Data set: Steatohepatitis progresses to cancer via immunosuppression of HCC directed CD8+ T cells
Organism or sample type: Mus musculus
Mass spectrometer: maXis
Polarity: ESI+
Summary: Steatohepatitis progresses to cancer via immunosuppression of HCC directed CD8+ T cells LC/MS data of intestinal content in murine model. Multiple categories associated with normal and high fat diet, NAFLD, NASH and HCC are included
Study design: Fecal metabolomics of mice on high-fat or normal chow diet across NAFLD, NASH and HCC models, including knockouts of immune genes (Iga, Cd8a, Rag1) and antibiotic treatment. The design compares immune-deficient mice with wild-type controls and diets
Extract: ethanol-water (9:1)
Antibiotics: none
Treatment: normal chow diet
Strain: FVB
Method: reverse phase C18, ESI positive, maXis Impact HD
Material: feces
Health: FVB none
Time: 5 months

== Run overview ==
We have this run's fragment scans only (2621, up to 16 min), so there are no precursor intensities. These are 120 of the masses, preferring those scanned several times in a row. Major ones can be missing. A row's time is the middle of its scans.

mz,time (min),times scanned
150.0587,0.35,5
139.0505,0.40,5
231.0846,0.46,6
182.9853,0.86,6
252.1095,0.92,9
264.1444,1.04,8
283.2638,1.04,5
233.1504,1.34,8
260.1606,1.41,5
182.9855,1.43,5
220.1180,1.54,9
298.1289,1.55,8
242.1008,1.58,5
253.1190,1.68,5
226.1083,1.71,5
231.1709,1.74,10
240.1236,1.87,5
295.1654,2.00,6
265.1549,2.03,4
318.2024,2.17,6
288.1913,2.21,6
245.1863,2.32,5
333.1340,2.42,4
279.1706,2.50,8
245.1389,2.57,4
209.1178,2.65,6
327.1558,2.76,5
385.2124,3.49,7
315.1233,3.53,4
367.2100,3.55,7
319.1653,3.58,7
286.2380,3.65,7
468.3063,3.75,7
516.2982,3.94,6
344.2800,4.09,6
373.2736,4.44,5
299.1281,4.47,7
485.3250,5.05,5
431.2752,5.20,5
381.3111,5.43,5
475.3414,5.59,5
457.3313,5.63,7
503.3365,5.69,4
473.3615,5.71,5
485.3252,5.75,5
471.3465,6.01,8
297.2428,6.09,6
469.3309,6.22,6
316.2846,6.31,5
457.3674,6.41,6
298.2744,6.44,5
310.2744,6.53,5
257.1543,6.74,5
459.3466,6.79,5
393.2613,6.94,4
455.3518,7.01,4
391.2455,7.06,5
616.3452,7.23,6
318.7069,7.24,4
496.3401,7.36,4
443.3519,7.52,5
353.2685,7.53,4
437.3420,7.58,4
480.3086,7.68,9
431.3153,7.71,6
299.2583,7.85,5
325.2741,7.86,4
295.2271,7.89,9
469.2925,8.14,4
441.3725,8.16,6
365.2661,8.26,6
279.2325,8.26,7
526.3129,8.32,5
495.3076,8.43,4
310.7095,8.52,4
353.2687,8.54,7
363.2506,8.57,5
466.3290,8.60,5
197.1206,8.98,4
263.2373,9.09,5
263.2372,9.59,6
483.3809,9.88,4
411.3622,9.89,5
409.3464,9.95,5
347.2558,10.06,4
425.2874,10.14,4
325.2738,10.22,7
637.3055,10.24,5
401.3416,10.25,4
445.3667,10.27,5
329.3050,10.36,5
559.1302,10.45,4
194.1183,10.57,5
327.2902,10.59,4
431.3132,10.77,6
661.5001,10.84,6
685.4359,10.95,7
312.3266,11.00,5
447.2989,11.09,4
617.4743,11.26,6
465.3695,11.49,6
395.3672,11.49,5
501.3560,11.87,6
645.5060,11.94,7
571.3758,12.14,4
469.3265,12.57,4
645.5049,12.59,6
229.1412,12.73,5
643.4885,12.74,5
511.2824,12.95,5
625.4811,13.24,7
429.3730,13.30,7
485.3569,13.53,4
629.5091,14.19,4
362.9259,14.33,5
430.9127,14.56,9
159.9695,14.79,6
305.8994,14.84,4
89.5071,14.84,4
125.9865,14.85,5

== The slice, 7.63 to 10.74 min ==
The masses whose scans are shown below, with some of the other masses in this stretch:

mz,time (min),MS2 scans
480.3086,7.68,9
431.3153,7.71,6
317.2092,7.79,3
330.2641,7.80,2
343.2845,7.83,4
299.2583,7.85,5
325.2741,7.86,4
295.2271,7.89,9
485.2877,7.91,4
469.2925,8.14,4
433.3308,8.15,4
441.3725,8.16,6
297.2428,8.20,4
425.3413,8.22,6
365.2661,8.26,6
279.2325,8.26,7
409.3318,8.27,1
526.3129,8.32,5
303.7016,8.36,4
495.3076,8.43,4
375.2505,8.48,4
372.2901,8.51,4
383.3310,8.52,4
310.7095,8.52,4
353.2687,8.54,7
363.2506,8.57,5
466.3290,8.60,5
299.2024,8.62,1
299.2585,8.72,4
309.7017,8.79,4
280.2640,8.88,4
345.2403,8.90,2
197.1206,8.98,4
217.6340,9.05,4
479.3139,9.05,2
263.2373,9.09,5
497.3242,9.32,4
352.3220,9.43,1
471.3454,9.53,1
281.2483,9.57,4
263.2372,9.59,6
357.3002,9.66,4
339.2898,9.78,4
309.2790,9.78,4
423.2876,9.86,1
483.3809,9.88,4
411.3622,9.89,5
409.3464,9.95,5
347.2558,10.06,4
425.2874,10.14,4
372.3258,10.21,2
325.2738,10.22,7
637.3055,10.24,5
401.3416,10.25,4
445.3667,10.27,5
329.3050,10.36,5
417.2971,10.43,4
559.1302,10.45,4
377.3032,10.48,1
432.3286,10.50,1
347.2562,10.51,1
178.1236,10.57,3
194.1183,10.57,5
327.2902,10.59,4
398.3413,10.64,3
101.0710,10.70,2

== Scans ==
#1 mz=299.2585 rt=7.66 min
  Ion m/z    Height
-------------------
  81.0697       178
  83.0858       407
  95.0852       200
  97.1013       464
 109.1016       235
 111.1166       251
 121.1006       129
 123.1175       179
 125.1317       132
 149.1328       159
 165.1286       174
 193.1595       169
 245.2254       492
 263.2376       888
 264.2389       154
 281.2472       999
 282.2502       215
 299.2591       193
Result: The ion is C18H35O3+.
Assigned peaks: 81.0697 C6H9+; 83.0858 C6H11+; 95.0852 C7H11+; 97.1013 C7H13+; 109.1016 C8H13+; 111.1166 C8H15+; 121.1006 C9H13+; 123.1175 C9H15+; 125.1317 C9H17+; 149.1328 C11H17+; 263.2376 C18H31O+ loss of 2 H2O; 281.2472 C18H33O2+ loss of H2O; 299.2591 C18H35O3+ (precursor)

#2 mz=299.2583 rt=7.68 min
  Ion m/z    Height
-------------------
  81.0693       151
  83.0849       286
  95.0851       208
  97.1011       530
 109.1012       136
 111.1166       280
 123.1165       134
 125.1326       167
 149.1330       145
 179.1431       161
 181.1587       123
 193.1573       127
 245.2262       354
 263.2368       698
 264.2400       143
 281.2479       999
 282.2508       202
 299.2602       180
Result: The ion is C18H35O3+.
Assigned peaks: 81.0693 C6H9+; 83.0849 C6H11+; 95.0851 C7H11+; 97.1011 C7H13+; 109.1012 C8H13+; 111.1166 C8H15+; 123.1165 C9H15+; 125.1326 C9H17+; 149.1330 C11H17+; 181.1587 C12H21O+; 245.2262 C18H29+ loss of 3 H2O; 263.2368 C18H31O+ loss of 2 H2O; 281.2479 C18H33O2+ loss of H2O; 299.2602 C18H35O3+ (precursor)

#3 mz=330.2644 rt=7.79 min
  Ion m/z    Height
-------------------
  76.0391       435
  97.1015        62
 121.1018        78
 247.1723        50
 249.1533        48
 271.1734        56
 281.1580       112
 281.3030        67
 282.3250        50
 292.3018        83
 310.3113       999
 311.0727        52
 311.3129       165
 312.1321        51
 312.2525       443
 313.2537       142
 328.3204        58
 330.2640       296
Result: The ion is C18H36NO4+. Some main peaks are unassigned, so the spectrum may be mixed.

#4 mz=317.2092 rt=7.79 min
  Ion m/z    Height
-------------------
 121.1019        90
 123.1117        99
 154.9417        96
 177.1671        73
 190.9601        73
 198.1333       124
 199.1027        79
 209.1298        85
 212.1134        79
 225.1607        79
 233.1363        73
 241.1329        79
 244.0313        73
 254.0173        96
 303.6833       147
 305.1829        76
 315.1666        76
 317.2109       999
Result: The ion is C18H30NaO3+. Another ion of the same compound would help confirm this.

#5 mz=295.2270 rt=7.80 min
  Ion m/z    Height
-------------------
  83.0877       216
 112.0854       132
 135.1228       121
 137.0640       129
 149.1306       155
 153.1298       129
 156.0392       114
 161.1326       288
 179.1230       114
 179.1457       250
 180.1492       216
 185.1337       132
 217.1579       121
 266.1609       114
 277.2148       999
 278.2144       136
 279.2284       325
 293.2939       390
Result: Best ion formula, uncertain: C18H31O3+. Some main peaks are unassigned, so the spectrum may be mixed.

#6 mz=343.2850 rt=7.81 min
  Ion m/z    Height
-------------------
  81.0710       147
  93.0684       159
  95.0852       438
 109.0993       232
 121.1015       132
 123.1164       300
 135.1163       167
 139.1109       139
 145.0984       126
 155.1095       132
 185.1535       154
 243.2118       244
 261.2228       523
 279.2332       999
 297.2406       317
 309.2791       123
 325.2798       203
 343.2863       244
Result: C20H39O4+; most likely C20H38O4 as [M+H]+. No structure assigned. Class: Fatty Acyls.
Assigned peaks: 95.0852 C7H11+; 121.1015 C9H13+; 123.1164 C9H15+; 135.1163 C10H15+; 185.1535 C11H21O2+; 243.2118 C18H27+; 261.2228 C18H29O+; 279.2332 C18H31O2+; 343.2863 C20H39O4+ (precursor)

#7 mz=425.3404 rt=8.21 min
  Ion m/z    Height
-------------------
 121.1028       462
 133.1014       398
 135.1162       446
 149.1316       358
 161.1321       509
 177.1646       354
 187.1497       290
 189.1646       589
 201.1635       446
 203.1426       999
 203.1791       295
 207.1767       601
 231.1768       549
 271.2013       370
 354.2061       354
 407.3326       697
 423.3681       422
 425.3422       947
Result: Best ion formula, uncertain: C29H45O2+.

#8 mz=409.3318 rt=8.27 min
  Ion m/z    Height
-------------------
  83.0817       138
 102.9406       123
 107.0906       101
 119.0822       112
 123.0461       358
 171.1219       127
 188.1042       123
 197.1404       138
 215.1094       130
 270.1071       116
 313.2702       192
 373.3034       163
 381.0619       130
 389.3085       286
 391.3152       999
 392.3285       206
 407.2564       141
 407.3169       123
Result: Best ion formula, uncertain: C25H45O4+. This scan alone may not settle the call.

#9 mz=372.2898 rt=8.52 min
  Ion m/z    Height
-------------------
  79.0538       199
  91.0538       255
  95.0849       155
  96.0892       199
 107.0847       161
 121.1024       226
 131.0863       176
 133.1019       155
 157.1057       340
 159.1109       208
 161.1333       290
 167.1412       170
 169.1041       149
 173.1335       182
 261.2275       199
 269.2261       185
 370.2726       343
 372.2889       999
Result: The ion is C24H38NO2+.

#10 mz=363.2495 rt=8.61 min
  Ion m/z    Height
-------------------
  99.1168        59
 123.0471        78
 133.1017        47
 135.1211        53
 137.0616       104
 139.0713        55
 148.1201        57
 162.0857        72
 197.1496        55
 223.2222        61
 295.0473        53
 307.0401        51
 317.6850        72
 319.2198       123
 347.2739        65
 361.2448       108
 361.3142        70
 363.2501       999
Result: Best ion formula, uncertain: C20H36NaO4+. This scan alone may not settle the call.

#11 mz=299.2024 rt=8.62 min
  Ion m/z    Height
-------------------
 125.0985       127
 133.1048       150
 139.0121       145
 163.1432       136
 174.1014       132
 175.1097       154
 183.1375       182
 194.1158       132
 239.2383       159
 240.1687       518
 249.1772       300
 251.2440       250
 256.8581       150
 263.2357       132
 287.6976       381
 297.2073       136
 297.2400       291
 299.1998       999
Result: No confident formula. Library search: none.

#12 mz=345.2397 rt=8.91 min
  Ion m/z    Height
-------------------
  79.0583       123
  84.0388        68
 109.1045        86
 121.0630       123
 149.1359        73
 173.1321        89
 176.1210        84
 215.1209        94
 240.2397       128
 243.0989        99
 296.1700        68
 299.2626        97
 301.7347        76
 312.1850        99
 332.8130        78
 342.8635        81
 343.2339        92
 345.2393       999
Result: Best ion formula, uncertain: C20H34NaO3+. Another ion of the same compound would help confirm this.

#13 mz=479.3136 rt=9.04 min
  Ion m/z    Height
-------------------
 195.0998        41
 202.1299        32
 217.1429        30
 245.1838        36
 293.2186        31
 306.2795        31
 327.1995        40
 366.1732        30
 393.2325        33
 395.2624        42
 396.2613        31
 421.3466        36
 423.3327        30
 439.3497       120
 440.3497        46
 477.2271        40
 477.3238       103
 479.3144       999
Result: Best ion formula, uncertain: C24H48O7P+. Another ion of the same compound would help confirm this.

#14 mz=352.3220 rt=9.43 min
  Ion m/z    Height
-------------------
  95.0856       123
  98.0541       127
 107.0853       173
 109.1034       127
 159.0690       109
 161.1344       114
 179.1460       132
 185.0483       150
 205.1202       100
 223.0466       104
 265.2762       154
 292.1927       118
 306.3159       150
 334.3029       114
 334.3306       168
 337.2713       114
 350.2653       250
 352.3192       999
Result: Neutral losses: CH2O2 to 306.3159. Low-mass fragments fit 107.0853 C8H11+, 95.0856 C7H11+. No confident formula. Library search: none.

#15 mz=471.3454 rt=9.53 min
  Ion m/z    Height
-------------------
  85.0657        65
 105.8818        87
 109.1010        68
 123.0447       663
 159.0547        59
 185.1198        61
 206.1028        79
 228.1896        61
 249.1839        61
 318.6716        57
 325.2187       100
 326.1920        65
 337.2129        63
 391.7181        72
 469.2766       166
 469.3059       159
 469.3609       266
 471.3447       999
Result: Best ion formula, uncertain: C30H47O4+. This scan alone may not settle the call.

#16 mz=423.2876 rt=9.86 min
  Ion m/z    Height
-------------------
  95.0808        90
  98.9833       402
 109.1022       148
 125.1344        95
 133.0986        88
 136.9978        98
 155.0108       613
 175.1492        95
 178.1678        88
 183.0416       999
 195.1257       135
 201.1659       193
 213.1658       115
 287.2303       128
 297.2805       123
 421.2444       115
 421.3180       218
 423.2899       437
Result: Best ion formula, uncertain: C21H44O6P+.
Assigned peaks: 109.1022 C8H13+; 155.0108 C3H8O5P+; 175.1492 C13H19+; 183.0416 C5H12O5P+; 297.2805 C19H37O2+; 423.2899 C21H44O6P+ (precursor)

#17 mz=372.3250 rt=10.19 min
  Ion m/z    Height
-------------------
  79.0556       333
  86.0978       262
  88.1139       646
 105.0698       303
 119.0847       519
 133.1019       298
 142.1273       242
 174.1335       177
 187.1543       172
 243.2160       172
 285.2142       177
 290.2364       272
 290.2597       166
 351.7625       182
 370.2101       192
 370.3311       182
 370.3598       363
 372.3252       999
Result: Best ion formula, uncertain: C25H42NO+. This scan alone may not settle the call. Some main peaks are unassigned, so the spectrum may be mixed.

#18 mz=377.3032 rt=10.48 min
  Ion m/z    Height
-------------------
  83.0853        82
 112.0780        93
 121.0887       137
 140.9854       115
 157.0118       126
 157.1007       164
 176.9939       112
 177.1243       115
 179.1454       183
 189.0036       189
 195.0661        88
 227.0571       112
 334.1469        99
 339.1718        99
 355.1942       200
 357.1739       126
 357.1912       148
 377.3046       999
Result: Best ion formula, uncertain: C24H41O3+. This scan alone may not settle the call. Some main peaks are unassigned, so the spectrum may be mixed.

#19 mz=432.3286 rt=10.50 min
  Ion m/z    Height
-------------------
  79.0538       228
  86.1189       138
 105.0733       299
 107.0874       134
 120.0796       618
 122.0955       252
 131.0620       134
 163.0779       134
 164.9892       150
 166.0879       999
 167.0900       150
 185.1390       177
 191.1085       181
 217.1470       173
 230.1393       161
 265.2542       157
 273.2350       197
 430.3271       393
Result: Low-mass fragments fit 79.0538 C6H7+. No confident formula. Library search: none.

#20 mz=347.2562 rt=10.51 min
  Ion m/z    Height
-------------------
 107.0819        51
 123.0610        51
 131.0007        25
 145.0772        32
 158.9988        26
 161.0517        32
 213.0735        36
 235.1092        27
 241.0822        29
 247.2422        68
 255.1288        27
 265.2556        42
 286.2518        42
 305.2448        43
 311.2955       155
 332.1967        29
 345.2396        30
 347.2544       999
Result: Best ion formula, uncertain: C20H36NaO3+. Another ion of the same compound would help confirm this.

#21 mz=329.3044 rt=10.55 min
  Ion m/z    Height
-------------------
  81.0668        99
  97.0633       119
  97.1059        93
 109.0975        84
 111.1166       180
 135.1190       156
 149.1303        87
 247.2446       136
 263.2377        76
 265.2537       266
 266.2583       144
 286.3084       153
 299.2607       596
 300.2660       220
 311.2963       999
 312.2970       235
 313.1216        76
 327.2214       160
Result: Best ion formula, uncertain: C20H41O3+. This scan alone may not settle the call.

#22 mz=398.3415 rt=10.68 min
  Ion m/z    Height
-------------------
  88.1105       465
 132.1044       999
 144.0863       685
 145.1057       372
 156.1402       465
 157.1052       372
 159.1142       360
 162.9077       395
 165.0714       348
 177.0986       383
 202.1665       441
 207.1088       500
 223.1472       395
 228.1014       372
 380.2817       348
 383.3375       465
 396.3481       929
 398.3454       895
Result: Best ion formula, uncertain: C27H44NO+. This scan alone may not settle the call. Some main peaks are unassigned, so the spectrum may be mixed.

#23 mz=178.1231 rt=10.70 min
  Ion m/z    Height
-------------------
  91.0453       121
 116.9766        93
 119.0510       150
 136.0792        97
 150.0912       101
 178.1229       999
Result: Best ion formula, uncertain: C11H16NO+.

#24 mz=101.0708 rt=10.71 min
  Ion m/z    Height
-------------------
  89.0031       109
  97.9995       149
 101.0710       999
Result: Best ion formula, uncertain: C4H9N2O+. This scan alone may not settle the call.

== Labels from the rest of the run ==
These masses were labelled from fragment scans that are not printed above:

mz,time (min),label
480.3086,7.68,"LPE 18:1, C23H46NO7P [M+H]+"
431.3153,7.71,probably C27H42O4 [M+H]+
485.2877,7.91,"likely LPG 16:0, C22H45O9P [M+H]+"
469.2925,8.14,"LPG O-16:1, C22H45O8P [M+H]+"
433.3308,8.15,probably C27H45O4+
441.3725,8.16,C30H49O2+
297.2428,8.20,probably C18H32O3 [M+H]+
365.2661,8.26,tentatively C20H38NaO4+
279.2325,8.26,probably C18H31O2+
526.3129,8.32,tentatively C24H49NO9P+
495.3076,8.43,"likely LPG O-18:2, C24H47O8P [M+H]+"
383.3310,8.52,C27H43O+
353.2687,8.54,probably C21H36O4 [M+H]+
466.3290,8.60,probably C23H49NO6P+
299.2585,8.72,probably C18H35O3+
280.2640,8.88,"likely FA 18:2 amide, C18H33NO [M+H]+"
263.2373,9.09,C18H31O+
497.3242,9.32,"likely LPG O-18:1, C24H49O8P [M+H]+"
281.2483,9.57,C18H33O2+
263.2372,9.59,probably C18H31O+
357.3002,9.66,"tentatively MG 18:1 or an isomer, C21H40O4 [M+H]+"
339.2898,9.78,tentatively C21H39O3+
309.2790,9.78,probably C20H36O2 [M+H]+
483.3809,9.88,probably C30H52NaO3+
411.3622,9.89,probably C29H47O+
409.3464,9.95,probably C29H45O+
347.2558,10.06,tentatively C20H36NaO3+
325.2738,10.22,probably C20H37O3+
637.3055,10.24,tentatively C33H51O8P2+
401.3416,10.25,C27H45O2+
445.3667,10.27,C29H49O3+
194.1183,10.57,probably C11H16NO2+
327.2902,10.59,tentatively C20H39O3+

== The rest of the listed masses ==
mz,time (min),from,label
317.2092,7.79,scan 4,probably C18H30NaO3+
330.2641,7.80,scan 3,probably C18H36NO4+ (the spectrum may be mixed)
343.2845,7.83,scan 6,probably C20H38O4 [M+H]+
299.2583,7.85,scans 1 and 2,C18H35O3+
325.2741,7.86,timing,probably [M+H-H2O]+ of the molecule that gives 343.2845 (C20H38O4)
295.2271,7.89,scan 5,tentatively C18H31O3+ (the spectrum may be mixed)
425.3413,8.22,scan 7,tentatively C29H45O2+
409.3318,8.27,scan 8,tentatively C25H45O4+
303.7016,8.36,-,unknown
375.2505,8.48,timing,probably [M+Na]+ of the molecule that gives 353.2687 (C21H36O4)
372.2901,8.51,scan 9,probably C24H38NO2+
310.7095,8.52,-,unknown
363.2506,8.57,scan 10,tentatively C20H36NaO4+
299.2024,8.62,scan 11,unknown
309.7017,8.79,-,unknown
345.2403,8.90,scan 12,tentatively C20H34NaO3+
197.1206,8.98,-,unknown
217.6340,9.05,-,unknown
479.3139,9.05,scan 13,tentatively C24H48O7P+
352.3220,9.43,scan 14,unknown
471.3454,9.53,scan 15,tentatively C30H47O4+
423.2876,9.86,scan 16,tentatively C21H44O6P+
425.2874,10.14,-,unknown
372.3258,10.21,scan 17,tentatively C25H42NO+ (the spectrum may be mixed)
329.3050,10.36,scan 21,tentatively C20H41O3+
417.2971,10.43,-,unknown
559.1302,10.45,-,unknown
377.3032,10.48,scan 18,tentatively C24H41O3+ (the spectrum may be mixed)
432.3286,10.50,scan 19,unknown
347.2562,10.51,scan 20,tentatively C20H36NaO3+
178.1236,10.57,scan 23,tentatively C11H16NO+
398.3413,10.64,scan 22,tentatively C27H44NO+ (the spectrum may be mixed)
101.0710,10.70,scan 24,tentatively C4H9N2O+

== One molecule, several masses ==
- At 7.83 min, 2 masses probably come from one molecule, C20H38O4: 343.2845 [M+H]+ and 325.2741 [M+H-H2O]+.
- At 8.54 min, 2 masses probably come from one molecule, C21H36O4: 353.2687 [M+H]+ and 375.2505 [M+Na]+.